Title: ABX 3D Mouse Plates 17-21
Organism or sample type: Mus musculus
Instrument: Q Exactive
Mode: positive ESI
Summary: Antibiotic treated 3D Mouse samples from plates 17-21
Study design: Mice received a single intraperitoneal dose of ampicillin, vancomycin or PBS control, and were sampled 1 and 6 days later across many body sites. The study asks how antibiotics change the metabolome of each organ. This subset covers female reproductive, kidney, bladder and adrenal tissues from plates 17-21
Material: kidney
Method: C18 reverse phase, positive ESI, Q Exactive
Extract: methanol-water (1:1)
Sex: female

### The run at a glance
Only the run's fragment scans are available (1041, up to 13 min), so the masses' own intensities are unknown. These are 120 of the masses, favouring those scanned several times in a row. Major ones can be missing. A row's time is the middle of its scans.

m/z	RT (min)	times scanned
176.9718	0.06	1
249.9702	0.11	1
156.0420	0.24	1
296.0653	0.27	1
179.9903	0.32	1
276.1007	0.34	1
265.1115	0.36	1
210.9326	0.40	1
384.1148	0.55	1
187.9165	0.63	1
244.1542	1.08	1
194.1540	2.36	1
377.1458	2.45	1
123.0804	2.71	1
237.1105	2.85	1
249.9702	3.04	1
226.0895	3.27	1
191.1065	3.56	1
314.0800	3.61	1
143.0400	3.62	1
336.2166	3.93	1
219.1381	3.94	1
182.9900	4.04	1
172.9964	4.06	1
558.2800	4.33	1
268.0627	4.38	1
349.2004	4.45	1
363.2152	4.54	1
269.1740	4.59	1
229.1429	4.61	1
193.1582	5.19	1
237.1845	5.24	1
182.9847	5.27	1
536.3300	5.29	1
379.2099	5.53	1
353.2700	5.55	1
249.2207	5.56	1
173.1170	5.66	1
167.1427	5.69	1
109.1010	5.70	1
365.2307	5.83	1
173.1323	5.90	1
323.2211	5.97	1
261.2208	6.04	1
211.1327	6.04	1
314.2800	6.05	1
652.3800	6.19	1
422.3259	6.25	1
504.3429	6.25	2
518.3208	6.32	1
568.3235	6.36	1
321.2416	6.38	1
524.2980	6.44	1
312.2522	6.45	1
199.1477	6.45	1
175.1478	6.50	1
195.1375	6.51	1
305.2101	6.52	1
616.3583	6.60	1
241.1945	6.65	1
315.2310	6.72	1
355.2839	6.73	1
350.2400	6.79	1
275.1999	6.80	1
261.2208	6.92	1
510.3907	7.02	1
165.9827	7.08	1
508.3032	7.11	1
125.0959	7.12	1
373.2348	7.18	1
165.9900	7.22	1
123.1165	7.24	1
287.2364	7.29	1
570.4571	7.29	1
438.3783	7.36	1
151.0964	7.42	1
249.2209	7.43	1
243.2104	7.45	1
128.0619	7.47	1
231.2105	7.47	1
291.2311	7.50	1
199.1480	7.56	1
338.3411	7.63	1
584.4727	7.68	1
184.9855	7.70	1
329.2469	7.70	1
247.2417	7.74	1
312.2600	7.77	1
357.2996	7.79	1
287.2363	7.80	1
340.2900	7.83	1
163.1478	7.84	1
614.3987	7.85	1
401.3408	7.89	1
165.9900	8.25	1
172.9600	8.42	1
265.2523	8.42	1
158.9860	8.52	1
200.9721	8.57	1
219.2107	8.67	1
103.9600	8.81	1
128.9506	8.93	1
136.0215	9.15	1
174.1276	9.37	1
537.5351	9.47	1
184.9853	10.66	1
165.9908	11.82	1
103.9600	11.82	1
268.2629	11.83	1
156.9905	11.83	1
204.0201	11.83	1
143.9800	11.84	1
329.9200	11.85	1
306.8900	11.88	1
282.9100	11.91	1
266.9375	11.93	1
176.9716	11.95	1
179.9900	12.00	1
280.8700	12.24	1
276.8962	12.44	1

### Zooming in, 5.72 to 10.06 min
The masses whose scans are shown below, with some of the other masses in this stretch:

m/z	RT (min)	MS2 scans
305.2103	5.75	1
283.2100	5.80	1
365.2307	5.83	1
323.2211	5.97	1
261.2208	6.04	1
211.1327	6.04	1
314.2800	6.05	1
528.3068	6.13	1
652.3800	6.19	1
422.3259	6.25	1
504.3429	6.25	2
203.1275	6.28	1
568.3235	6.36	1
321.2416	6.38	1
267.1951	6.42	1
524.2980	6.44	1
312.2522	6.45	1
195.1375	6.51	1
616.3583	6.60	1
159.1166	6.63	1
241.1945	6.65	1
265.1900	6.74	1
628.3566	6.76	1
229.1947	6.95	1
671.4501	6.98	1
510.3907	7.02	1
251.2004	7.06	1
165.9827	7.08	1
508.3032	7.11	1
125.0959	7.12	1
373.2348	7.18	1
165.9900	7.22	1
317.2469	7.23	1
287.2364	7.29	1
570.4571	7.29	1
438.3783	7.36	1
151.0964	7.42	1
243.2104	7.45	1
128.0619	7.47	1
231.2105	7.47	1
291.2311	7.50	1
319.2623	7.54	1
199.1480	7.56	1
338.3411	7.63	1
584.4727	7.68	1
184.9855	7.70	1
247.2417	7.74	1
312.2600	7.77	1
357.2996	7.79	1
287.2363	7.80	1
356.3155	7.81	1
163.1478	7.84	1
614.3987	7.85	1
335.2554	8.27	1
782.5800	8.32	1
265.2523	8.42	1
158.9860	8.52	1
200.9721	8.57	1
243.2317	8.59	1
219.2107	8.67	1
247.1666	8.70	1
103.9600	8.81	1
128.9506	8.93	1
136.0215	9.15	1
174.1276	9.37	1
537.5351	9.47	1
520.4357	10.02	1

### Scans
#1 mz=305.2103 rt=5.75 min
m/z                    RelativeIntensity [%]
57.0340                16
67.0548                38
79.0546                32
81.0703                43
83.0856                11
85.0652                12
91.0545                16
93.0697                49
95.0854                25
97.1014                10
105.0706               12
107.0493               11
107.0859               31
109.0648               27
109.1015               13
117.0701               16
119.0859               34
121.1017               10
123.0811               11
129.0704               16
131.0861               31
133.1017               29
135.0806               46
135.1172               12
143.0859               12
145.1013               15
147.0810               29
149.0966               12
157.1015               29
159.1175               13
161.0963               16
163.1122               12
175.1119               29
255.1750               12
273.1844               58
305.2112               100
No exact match. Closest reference: FA 18:3;O2 ([M+H-H2O]+ 293.2111), shifted by +12.0000 (+C). Ion formula C19H29O3+. The formula is firmer than the structure.
Peak formulas, by exact mass: m/z 57.0340 C3H5O+; m/z 67.0548 C5H7+; m/z 79.0546 C6H7+; m/z 81.0703 C6H9+; m/z 83.0856 C6H11+; m/z 85.0652 C5H9O+; m/z 91.0545 C7H7+; m/z 93.0697 C7H9+; m/z 95.0854 C7H11+; m/z 97.1014 C7H13+; m/z 105.0706 C8H9+; m/z 107.0493 C7H7O+; m/z 107.0859 C8H11+; m/z 109.0648 C7H9O+; m/z 109.1015 C8H13+; m/z 117.0701 C9H9+; m/z 119.0859 C9H11+; m/z 121.1017 C9H13+; m/z 123.0811 C8H11O+; m/z 129.0704 C10H9+; m/z 131.0861 C10H11+; m/z 133.1017 C10H13+; m/z 135.0806 C9H11O+; m/z 135.1172 C10H15+; m/z 143.0859 C11H11+; m/z 145.1013 C11H13+; m/z 147.0810 C10H11O+; m/z 149.0966 C10H13O+; m/z 157.1015 C12H13+; m/z 159.1175 C12H15+; m/z 161.0963 C11H13O+; m/z 163.1122 C11H15O+; m/z 175.1119 C12H15O+; m/z 305.2112 C19H29O3+ (precursor)

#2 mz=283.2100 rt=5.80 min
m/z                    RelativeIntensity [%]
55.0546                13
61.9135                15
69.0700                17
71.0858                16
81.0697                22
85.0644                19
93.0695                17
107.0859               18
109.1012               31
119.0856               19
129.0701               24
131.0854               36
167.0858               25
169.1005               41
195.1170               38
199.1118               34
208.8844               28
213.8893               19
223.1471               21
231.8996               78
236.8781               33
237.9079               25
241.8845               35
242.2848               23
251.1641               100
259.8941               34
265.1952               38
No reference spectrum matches. Formula: undetermined. Small ions: 109.1012 C8H13+, 107.0859 C8H11+, 93.0695 C7H9+, 85.0644 C5H9O+, 81.0697 C6H9+, 71.0858 C5H11+, 69.0700 C5H9+, 55.0546 C4H7+.

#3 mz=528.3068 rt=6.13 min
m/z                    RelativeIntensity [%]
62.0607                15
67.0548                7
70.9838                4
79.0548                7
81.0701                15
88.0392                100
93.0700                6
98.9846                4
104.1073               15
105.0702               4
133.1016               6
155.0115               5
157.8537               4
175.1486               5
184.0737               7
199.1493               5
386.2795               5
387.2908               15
The ion is C27H47NO7P+. (p = 0.93). Likely class: Glycerophospholipids.
Peak formulas, by exact mass: m/z 62.0607 C2H8NO+; m/z 67.0548 C5H7+; m/z 79.0548 C6H7+; m/z 81.0701 C6H9+; m/z 88.0392 C3H6NO2+; m/z 93.0700 C7H9+; m/z 98.9846 H4O4P+; m/z 104.1073 C5H14NO+; m/z 105.0702 C8H9+; m/z 133.1016 C10H13+; m/z 175.1486 C13H19+; m/z 184.0737 C5H15NO4P+

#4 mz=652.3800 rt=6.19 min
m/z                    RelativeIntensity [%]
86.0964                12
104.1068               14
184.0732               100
Tentative composition C31H59NO11P+.
Peak formulas, by exact mass: m/z 86.0964 C5H12N+; m/z 104.1068 C5H14NO+; m/z 184.0732 C5H15NO4P+

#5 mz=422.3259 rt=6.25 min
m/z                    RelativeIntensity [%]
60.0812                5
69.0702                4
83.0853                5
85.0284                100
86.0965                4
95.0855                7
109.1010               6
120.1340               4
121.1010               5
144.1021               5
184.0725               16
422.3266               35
The ion is C25H44NO4+. (p = 1.00). Likely class: Fatty Acyls.
Peak formulas, by exact mass: m/z 60.0812 C3H10N+; m/z 69.0702 C5H9+; m/z 83.0853 C6H11+; m/z 85.0284 C4H5O2+; m/z 86.0965 C5H12N+; m/z 95.0855 C7H11+; m/z 109.1010 C8H13+; m/z 121.1010 C9H13+; m/z 144.1021 C7H14NO2+; m/z 422.3266 C25H44NO4+ (precursor)

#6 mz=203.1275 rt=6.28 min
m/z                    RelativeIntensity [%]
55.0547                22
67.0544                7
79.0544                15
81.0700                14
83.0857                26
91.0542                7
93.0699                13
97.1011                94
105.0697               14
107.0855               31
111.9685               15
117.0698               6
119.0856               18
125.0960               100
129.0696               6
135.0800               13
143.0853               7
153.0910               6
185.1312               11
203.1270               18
The ion is C10H19O4+. Possibly formed in the source. (p = 1.00).
Peak formulas, by exact mass: m/z 55.0547 C4H7+; m/z 67.0544 C5H7+; m/z 79.0544 C6H7+; m/z 81.0700 C6H9+; m/z 83.0857 C6H11+; m/z 91.0542 C7H7+; m/z 93.0699 C7H9+; m/z 97.1011 C7H13+; m/z 105.0697 C8H9+; m/z 107.0855 C8H11+; m/z 117.0698 C9H9+; m/z 119.0856 C9H11+; m/z 125.0960 C8H13O+; m/z 135.0800 C9H11O+; m/z 153.0910 C9H13O2+; m/z 203.1270 C10H19O4+ (precursor)

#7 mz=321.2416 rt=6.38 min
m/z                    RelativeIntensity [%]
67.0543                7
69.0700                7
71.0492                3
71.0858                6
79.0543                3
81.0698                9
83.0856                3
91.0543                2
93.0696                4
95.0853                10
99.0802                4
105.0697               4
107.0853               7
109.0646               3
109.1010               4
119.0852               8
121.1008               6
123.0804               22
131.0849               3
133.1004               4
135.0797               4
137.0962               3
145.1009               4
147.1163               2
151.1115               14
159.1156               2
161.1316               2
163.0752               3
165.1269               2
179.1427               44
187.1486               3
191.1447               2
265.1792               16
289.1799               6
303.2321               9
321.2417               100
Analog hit: FA 18:3;O | [M+H]+ | delta +26.0157 | +C2H2. That gives C20H32O3 ([M+H]+). The scaffold is a hypothesis.
Peak formulas, by exact mass: m/z 67.0543 C5H7+; m/z 69.0700 C5H9+; m/z 71.0858 C5H11+; m/z 79.0543 C6H7+; m/z 81.0698 C6H9+; m/z 83.0856 C6H11+; m/z 91.0543 C7H7+; m/z 93.0696 C7H9+; m/z 95.0853 C7H11+; m/z 99.0802 C6H11O+; m/z 105.0697 C8H9+; m/z 107.0853 C8H11+; m/z 109.0646 C7H9O+; m/z 109.1010 C8H13+; m/z 119.0852 C9H11+; m/z 121.1008 C9H13+; m/z 123.0804 C8H11O+; m/z 131.0849 C10H11+; m/z 133.1004 C10H13+; m/z 135.0797 C9H11O+; m/z 137.0962 C9H13O+; m/z 145.1009 C11H13+; m/z 147.1163 C11H15+; m/z 151.1115 C10H15O+; m/z 161.1316 C12H17+; m/z 179.1427 C12H19O+; m/z 187.1486 C14H19+; m/z 303.2321 C20H31O2+; m/z 321.2417 C20H33O3+ (precursor)

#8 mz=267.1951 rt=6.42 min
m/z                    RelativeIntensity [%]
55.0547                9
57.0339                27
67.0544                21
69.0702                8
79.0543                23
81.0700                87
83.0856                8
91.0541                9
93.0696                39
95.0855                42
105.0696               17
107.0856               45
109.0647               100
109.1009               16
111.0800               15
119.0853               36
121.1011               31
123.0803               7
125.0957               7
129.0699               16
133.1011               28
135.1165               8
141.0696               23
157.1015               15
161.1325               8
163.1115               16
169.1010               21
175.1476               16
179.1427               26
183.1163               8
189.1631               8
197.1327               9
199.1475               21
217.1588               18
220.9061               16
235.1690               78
The ion is C16H27O3+. (p = 0.99).
Peak formulas, by exact mass: m/z 55.0547 C4H7+; m/z 57.0339 C3H5O+; m/z 67.0544 C5H7+; m/z 69.0702 C5H9+; m/z 79.0543 C6H7+; m/z 81.0700 C6H9+; m/z 83.0856 C6H11+; m/z 91.0541 C7H7+; m/z 93.0696 C7H9+; m/z 95.0855 C7H11+; m/z 105.0696 C8H9+; m/z 107.0856 C8H11+; m/z 109.0647 C7H9O+; m/z 109.1009 C8H13+; m/z 111.0800 C7H11O+; m/z 119.0853 C9H11+; m/z 121.1011 C9H13+; m/z 123.0803 C8H11O+; m/z 125.0957 C8H13O+; m/z 129.0699 C10H9+; m/z 133.1011 C10H13+; m/z 135.1165 C10H15+; m/z 141.0696 C11H9+; m/z 161.1325 C12H17+; m/z 163.1115 C11H15O+; m/z 169.1010 C13H13+; m/z 175.1476 C13H19+; m/z 179.1427 C12H19O+; m/z 183.1163 C14H15+; m/z 189.1631 C14H21+; m/z 197.1327 C15H17+; m/z 199.1475 C15H19+; m/z 217.1588 C15H21O+; m/z 235.1690 C15H23O2+

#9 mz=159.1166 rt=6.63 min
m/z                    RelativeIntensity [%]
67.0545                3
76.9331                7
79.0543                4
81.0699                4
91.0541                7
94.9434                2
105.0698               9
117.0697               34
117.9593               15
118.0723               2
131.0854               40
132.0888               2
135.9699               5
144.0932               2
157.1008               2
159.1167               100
The ion is C12H15+. (p = 0.96).
Peak formulas, by exact mass: m/z 67.0545 C5H7+; m/z 79.0543 C6H7+; m/z 81.0699 C6H9+; m/z 91.0541 C7H7+; m/z 105.0698 C8H9+; m/z 117.0697 C9H9+; m/z 131.0854 C10H11+; m/z 159.1167 C12H15+ (precursor)

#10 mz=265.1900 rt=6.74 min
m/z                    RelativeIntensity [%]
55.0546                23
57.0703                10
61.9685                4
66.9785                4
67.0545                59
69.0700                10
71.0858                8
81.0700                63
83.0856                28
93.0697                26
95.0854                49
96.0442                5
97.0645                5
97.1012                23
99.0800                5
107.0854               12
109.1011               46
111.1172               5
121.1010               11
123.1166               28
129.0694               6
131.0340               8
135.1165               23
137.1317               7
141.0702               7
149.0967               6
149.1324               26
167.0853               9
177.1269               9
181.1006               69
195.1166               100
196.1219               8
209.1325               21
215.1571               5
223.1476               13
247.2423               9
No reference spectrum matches. Candidate ion formulas, none certain: C15H25N2O2+, score 0.11. Small ions: 149.1324 C11H17+, 135.1165 C10H15+, 123.1166 C9H15+, 121.1010 C9H13+, 109.1011 C8H13+, 107.0854 C8H11+, 99.0800 C6H11O+, 97.1012 C7H13+, 97.0645 C6H9O+, 95.0854 C7H11+, 93.0697 C7H9+, 83.0856 C6H11+, 81.0700 C6H9+, 71.0858 C5H11+, 69.0700 C5H9+, 67.0545 C5H7+, 57.0703 C4H9+, 55.0546 C4H7+.

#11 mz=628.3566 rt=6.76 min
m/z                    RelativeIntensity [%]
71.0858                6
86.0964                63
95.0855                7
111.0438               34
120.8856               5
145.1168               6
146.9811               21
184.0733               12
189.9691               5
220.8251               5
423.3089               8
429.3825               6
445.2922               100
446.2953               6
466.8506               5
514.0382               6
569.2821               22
[M+Na]+ of PC 22:2;O, C30H56NO9P. (p = 0.91).
Peak formulas, by exact mass: m/z 71.0858 C5H11+; m/z 86.0964 C5H12N+; m/z 95.0855 C7H11+; m/z 111.0438 C6H7O2+; m/z 146.9811 C2H5NaO4P+

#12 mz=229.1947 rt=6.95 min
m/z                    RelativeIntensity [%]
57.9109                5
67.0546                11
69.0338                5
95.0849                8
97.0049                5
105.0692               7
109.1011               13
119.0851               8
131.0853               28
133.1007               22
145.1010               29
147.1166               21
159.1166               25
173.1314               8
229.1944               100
The ion is C17H25+. (p = 1.00).
Peak formulas, by exact mass: m/z 67.0546 C5H7+; m/z 95.0849 C7H11+; m/z 105.0692 C8H9+; m/z 109.1011 C8H13+; m/z 119.0851 C9H11+; m/z 131.0853 C10H11+; m/z 133.1007 C10H13+; m/z 145.1010 C11H13+; m/z 147.1166 C11H15+; m/z 159.1166 C12H15+; m/z 173.1314 C13H17+; m/z 229.1944 C17H25+ (precursor)

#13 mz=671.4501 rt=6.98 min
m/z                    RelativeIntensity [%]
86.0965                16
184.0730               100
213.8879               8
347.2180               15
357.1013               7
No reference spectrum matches. Candidate ion formulas, none certain: C32H69N2O8P2+, score 0.16. Small ions: 86.0965 C5H12N+.

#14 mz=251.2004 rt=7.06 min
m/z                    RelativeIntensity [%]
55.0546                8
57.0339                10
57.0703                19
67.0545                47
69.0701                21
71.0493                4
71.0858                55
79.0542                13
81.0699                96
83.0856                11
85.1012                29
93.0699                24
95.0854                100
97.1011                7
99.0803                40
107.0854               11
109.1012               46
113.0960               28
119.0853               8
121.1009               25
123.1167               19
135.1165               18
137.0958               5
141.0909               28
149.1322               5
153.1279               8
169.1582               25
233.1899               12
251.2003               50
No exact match. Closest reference: FA 20:2;O ([M+H-H2O]+ 307.2632), shifted by -56.0626 (-C4H8). That gives C16H27O2+. The link is tentative.
Peak formulas, by exact mass: m/z 55.0546 C4H7+; m/z 57.0339 C3H5O+; m/z 57.0703 C4H9+; m/z 67.0545 C5H7+; m/z 69.0701 C5H9+; m/z 71.0858 C5H11+; m/z 79.0542 C6H7+; m/z 81.0699 C6H9+; m/z 83.0856 C6H11+; m/z 85.1012 C6H13+; m/z 93.0699 C7H9+; m/z 95.0854 C7H11+; m/z 97.1011 C7H13+; m/z 99.0803 C6H11O+; m/z 107.0854 C8H11+; m/z 109.1012 C8H13+; m/z 113.0960 C7H13O+; m/z 119.0853 C9H11+; m/z 121.1009 C9H13+; m/z 123.1167 C9H15+; m/z 135.1165 C10H15+; m/z 149.1322 C11H17+; m/z 153.1279 C10H17O+; m/z 251.2003 C16H27O2+ (precursor)

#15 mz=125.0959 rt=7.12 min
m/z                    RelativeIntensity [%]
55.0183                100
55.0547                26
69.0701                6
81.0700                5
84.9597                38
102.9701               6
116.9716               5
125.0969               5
The ion is C8H13O+. (p = 0.99).
Peak formulas, by exact mass: m/z 55.0183 C3H3O+; m/z 55.0547 C4H7+; m/z 69.0701 C5H9+; m/z 81.0700 C6H9+; m/z 125.0969 C8H13O+ (precursor)

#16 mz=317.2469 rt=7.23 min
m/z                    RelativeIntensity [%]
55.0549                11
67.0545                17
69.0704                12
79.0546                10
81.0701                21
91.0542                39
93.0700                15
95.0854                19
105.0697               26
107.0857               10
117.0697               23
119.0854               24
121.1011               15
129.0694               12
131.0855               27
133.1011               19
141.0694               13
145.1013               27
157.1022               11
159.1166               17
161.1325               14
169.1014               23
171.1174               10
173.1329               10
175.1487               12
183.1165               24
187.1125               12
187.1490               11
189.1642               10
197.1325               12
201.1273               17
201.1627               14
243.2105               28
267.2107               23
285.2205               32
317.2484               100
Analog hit: FA 20:4;O | [M+H-H2O]+ | delta +14.0157 | +CH2. Ion formula C21H33O2+. Reads as one more CH2 (methylated form or homolog). Treat the relationship as a lead only.
Peak formulas, by exact mass: m/z 55.0549 C4H7+; m/z 67.0545 C5H7+; m/z 69.0704 C5H9+; m/z 79.0546 C6H7+; m/z 81.0701 C6H9+; m/z 91.0542 C7H7+; m/z 93.0700 C7H9+; m/z 95.0854 C7H11+; m/z 105.0697 C8H9+; m/z 107.0857 C8H11+; m/z 117.0697 C9H9+; m/z 119.0854 C9H11+; m/z 121.1011 C9H13+; m/z 129.0694 C10H9+; m/z 131.0855 C10H11+; m/z 133.1011 C10H13+; m/z 141.0694 C11H9+; m/z 145.1013 C11H13+; m/z 159.1166 C12H15+; m/z 161.1325 C12H17+; m/z 169.1014 C13H13+; m/z 171.1174 C13H15+; m/z 173.1329 C13H17+; m/z 175.1487 C13H19+; m/z 187.1125 C13H15O+; m/z 189.1642 C14H21+; m/z 201.1273 C14H17O+; m/z 201.1627 C15H21+; m/z 243.2105 C18H27+; m/z 267.2107 C20H27+; m/z 285.2205 C20H29O+; m/z 317.2484 C21H33O2+ (precursor)

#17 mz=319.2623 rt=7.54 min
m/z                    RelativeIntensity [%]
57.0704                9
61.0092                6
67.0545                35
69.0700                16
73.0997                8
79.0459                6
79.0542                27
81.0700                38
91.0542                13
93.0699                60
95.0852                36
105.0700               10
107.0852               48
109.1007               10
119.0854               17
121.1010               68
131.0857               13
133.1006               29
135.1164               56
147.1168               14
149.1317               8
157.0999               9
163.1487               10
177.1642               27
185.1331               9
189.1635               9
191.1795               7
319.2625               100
The ion is C21H35O2+. (p = 1.00).
Peak formulas, by exact mass: m/z 57.0704 C4H9+; m/z 67.0545 C5H7+; m/z 69.0700 C5H9+; m/z 79.0542 C6H7+; m/z 81.0700 C6H9+; m/z 91.0542 C7H7+; m/z 93.0699 C7H9+; m/z 95.0852 C7H11+; m/z 105.0700 C8H9+; m/z 107.0852 C8H11+; m/z 109.1007 C8H13+; m/z 119.0854 C9H11+; m/z 121.1010 C9H13+; m/z 131.0857 C10H11+; m/z 133.1006 C10H13+; m/z 135.1164 C10H15+; m/z 147.1168 C11H15+; m/z 149.1317 C11H17+; m/z 163.1487 C12H19+; m/z 177.1642 C13H21+; m/z 189.1635 C14H21+; m/z 191.1795 C14H23+; m/z 319.2625 C21H35O2+ (precursor)

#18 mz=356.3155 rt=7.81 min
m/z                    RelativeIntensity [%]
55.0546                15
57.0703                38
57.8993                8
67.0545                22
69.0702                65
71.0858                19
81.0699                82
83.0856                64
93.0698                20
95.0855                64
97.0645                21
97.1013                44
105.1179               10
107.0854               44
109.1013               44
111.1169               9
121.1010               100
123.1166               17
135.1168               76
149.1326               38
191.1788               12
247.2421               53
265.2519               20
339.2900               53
Ion C21H42NO3+, likely [M+NH4]+ of C21H38O3; structure open. (p = 0.78).
Peak formulas, by exact mass: m/z 55.0546 C4H7+; m/z 57.0703 C4H9+; m/z 67.0545 C5H7+; m/z 69.0702 C5H9+; m/z 71.0858 C5H11+; m/z 81.0699 C6H9+; m/z 83.0856 C6H11+; m/z 93.0698 C7H9+; m/z 95.0855 C7H11+; m/z 97.0645 C6H9O+; m/z 97.1013 C7H13+; m/z 107.0854 C8H11+; m/z 109.1013 C8H13+; m/z 111.1169 C8H15+; m/z 121.1010 C9H13+; m/z 123.1166 C9H15+; m/z 135.1168 C10H15+; m/z 149.1326 C11H17+; m/z 191.1788 C14H23+; m/z 247.2421 C18H31+; m/z 265.2519 C18H33O+; m/z 339.2900 C21H39O3+

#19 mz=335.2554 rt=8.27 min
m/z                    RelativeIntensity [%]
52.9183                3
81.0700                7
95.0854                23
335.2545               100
The ion is C19H36NaO3+. This ion alone may not settle the call. (p = 0.96).
Peak formulas, by exact mass: m/z 81.0700 C6H9+; m/z 95.0854 C7H11+; m/z 335.2545 C19H36NaO3+ (precursor)

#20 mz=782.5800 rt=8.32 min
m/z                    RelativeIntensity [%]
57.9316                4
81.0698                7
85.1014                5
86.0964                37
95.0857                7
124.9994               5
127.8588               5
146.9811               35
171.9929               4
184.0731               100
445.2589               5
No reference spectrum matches. Formula: undetermined. Small ions: 95.0857 C7H11+, 86.0964 C5H12N+, 81.0698 C6H9+.

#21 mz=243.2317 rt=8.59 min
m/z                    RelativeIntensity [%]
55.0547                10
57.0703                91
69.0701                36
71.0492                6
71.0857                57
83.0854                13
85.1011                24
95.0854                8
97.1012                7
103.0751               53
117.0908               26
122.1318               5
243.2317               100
Ion C15H31O2+, likely [M+H]+ of C15H30O2; structure open. (p = 0.99). Likely class: Fatty Acyls.
Peak formulas, by exact mass: m/z 55.0547 C4H7+; m/z 57.0703 C4H9+; m/z 69.0701 C5H9+; m/z 71.0492 C4H7O+; m/z 71.0857 C5H11+; m/z 83.0854 C6H11+; m/z 85.1011 C6H13+; m/z 95.0854 C7H11+; m/z 97.1012 C7H13+; m/z 103.0751 C5H11O2+; m/z 117.0908 C6H13O2+; m/z 243.2317 C15H31O2+ (precursor)
Possible structures for C15H30O2 [M+H]+ (probability): Methyl tetradecanoate, CCCCCCCCCCCCCC(=O)OC, p=0.10; other, p=0.90

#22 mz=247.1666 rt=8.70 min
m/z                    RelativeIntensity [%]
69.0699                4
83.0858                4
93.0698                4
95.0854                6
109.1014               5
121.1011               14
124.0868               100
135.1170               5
The ion is C12H19N6+. (p = 0.98).
Peak formulas, by exact mass: m/z 69.0699 C5H9+; m/z 83.0858 C6H11+; m/z 93.0698 C7H9+; m/z 95.0854 C7H11+; m/z 109.1014 C8H13+; m/z 124.0868 C6H10N3+

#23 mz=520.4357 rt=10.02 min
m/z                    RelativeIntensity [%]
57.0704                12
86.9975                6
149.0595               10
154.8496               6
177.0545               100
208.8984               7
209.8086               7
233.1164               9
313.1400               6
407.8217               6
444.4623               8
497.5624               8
The ion is C32H58NO4+. (p = 0.94). Likely class: Cinnamic acids and derivatives. A better scan would help confirm this.
Peak formulas, by exact mass: m/z 57.0704 C4H9+; m/z 149.0595 C9H9O2+; m/z 177.0545 C10H9O3+; m/z 233.1164 C14H17O3+
Possible structures for C32H54O4 [M+NH4]+ (probability): Docosyl trans-ferulate, CCCCCCCCCCCCCCCCCCCCCCOC(=O)C=Cc1ccc(O)c(OC)c1, p=0.35; other, p=0.65

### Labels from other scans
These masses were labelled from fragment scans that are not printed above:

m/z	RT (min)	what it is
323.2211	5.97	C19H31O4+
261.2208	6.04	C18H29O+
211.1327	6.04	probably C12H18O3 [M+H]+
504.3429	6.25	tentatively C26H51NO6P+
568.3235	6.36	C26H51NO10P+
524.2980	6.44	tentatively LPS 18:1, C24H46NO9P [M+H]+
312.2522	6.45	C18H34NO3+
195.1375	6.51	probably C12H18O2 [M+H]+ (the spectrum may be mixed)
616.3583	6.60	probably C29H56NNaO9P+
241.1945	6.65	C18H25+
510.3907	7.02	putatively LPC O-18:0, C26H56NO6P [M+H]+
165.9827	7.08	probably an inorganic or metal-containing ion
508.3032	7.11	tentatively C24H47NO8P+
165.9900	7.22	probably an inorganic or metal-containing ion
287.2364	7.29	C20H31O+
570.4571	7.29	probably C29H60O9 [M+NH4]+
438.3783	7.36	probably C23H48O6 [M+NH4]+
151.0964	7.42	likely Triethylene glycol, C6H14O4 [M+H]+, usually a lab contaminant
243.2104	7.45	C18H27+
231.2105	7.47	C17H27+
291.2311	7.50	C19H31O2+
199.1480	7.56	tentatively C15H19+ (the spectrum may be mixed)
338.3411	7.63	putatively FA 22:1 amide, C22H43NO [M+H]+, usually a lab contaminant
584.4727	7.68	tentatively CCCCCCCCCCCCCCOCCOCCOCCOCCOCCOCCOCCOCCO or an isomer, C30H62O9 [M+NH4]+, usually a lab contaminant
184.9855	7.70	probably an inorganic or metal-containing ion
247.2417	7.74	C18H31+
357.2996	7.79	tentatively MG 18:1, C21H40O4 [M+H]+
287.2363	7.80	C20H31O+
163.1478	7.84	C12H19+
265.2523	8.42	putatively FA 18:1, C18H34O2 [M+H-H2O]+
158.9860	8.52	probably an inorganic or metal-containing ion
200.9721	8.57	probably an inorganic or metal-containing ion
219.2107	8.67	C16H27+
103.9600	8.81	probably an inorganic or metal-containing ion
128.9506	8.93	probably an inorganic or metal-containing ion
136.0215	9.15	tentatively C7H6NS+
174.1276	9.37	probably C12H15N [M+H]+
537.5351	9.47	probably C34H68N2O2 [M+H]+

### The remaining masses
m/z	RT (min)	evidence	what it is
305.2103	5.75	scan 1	C19H29O3+
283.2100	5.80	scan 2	unlabelled
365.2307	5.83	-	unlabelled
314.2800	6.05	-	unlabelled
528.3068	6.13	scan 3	C27H47NO7P+
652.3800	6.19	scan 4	tentatively C31H59NO11P+
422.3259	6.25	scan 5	C25H44NO4+
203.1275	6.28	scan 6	C10H19O4+
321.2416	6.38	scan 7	probably C20H32O3 [M+H]+
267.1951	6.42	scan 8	C16H27O3+
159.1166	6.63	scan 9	C12H15+
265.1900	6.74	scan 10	unlabelled
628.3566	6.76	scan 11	PC 22:2;O, C30H56NO9P [M+Na]+
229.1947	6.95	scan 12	C17H25+
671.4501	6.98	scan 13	unlabelled
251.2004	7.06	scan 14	C16H27O2+
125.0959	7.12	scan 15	C8H13O+
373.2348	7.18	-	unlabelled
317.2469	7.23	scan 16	C21H33O2+
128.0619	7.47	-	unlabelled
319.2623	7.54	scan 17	C21H35O2+
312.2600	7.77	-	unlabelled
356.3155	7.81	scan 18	probably C21H38O3 [M+NH4]+
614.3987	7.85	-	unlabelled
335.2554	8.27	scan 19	probably C19H36NaO3+
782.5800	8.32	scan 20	unlabelled
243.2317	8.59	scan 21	probably C15H30O2 [M+H]+
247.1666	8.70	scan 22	C12H19N6+
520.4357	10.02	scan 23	probably C32H58NO4+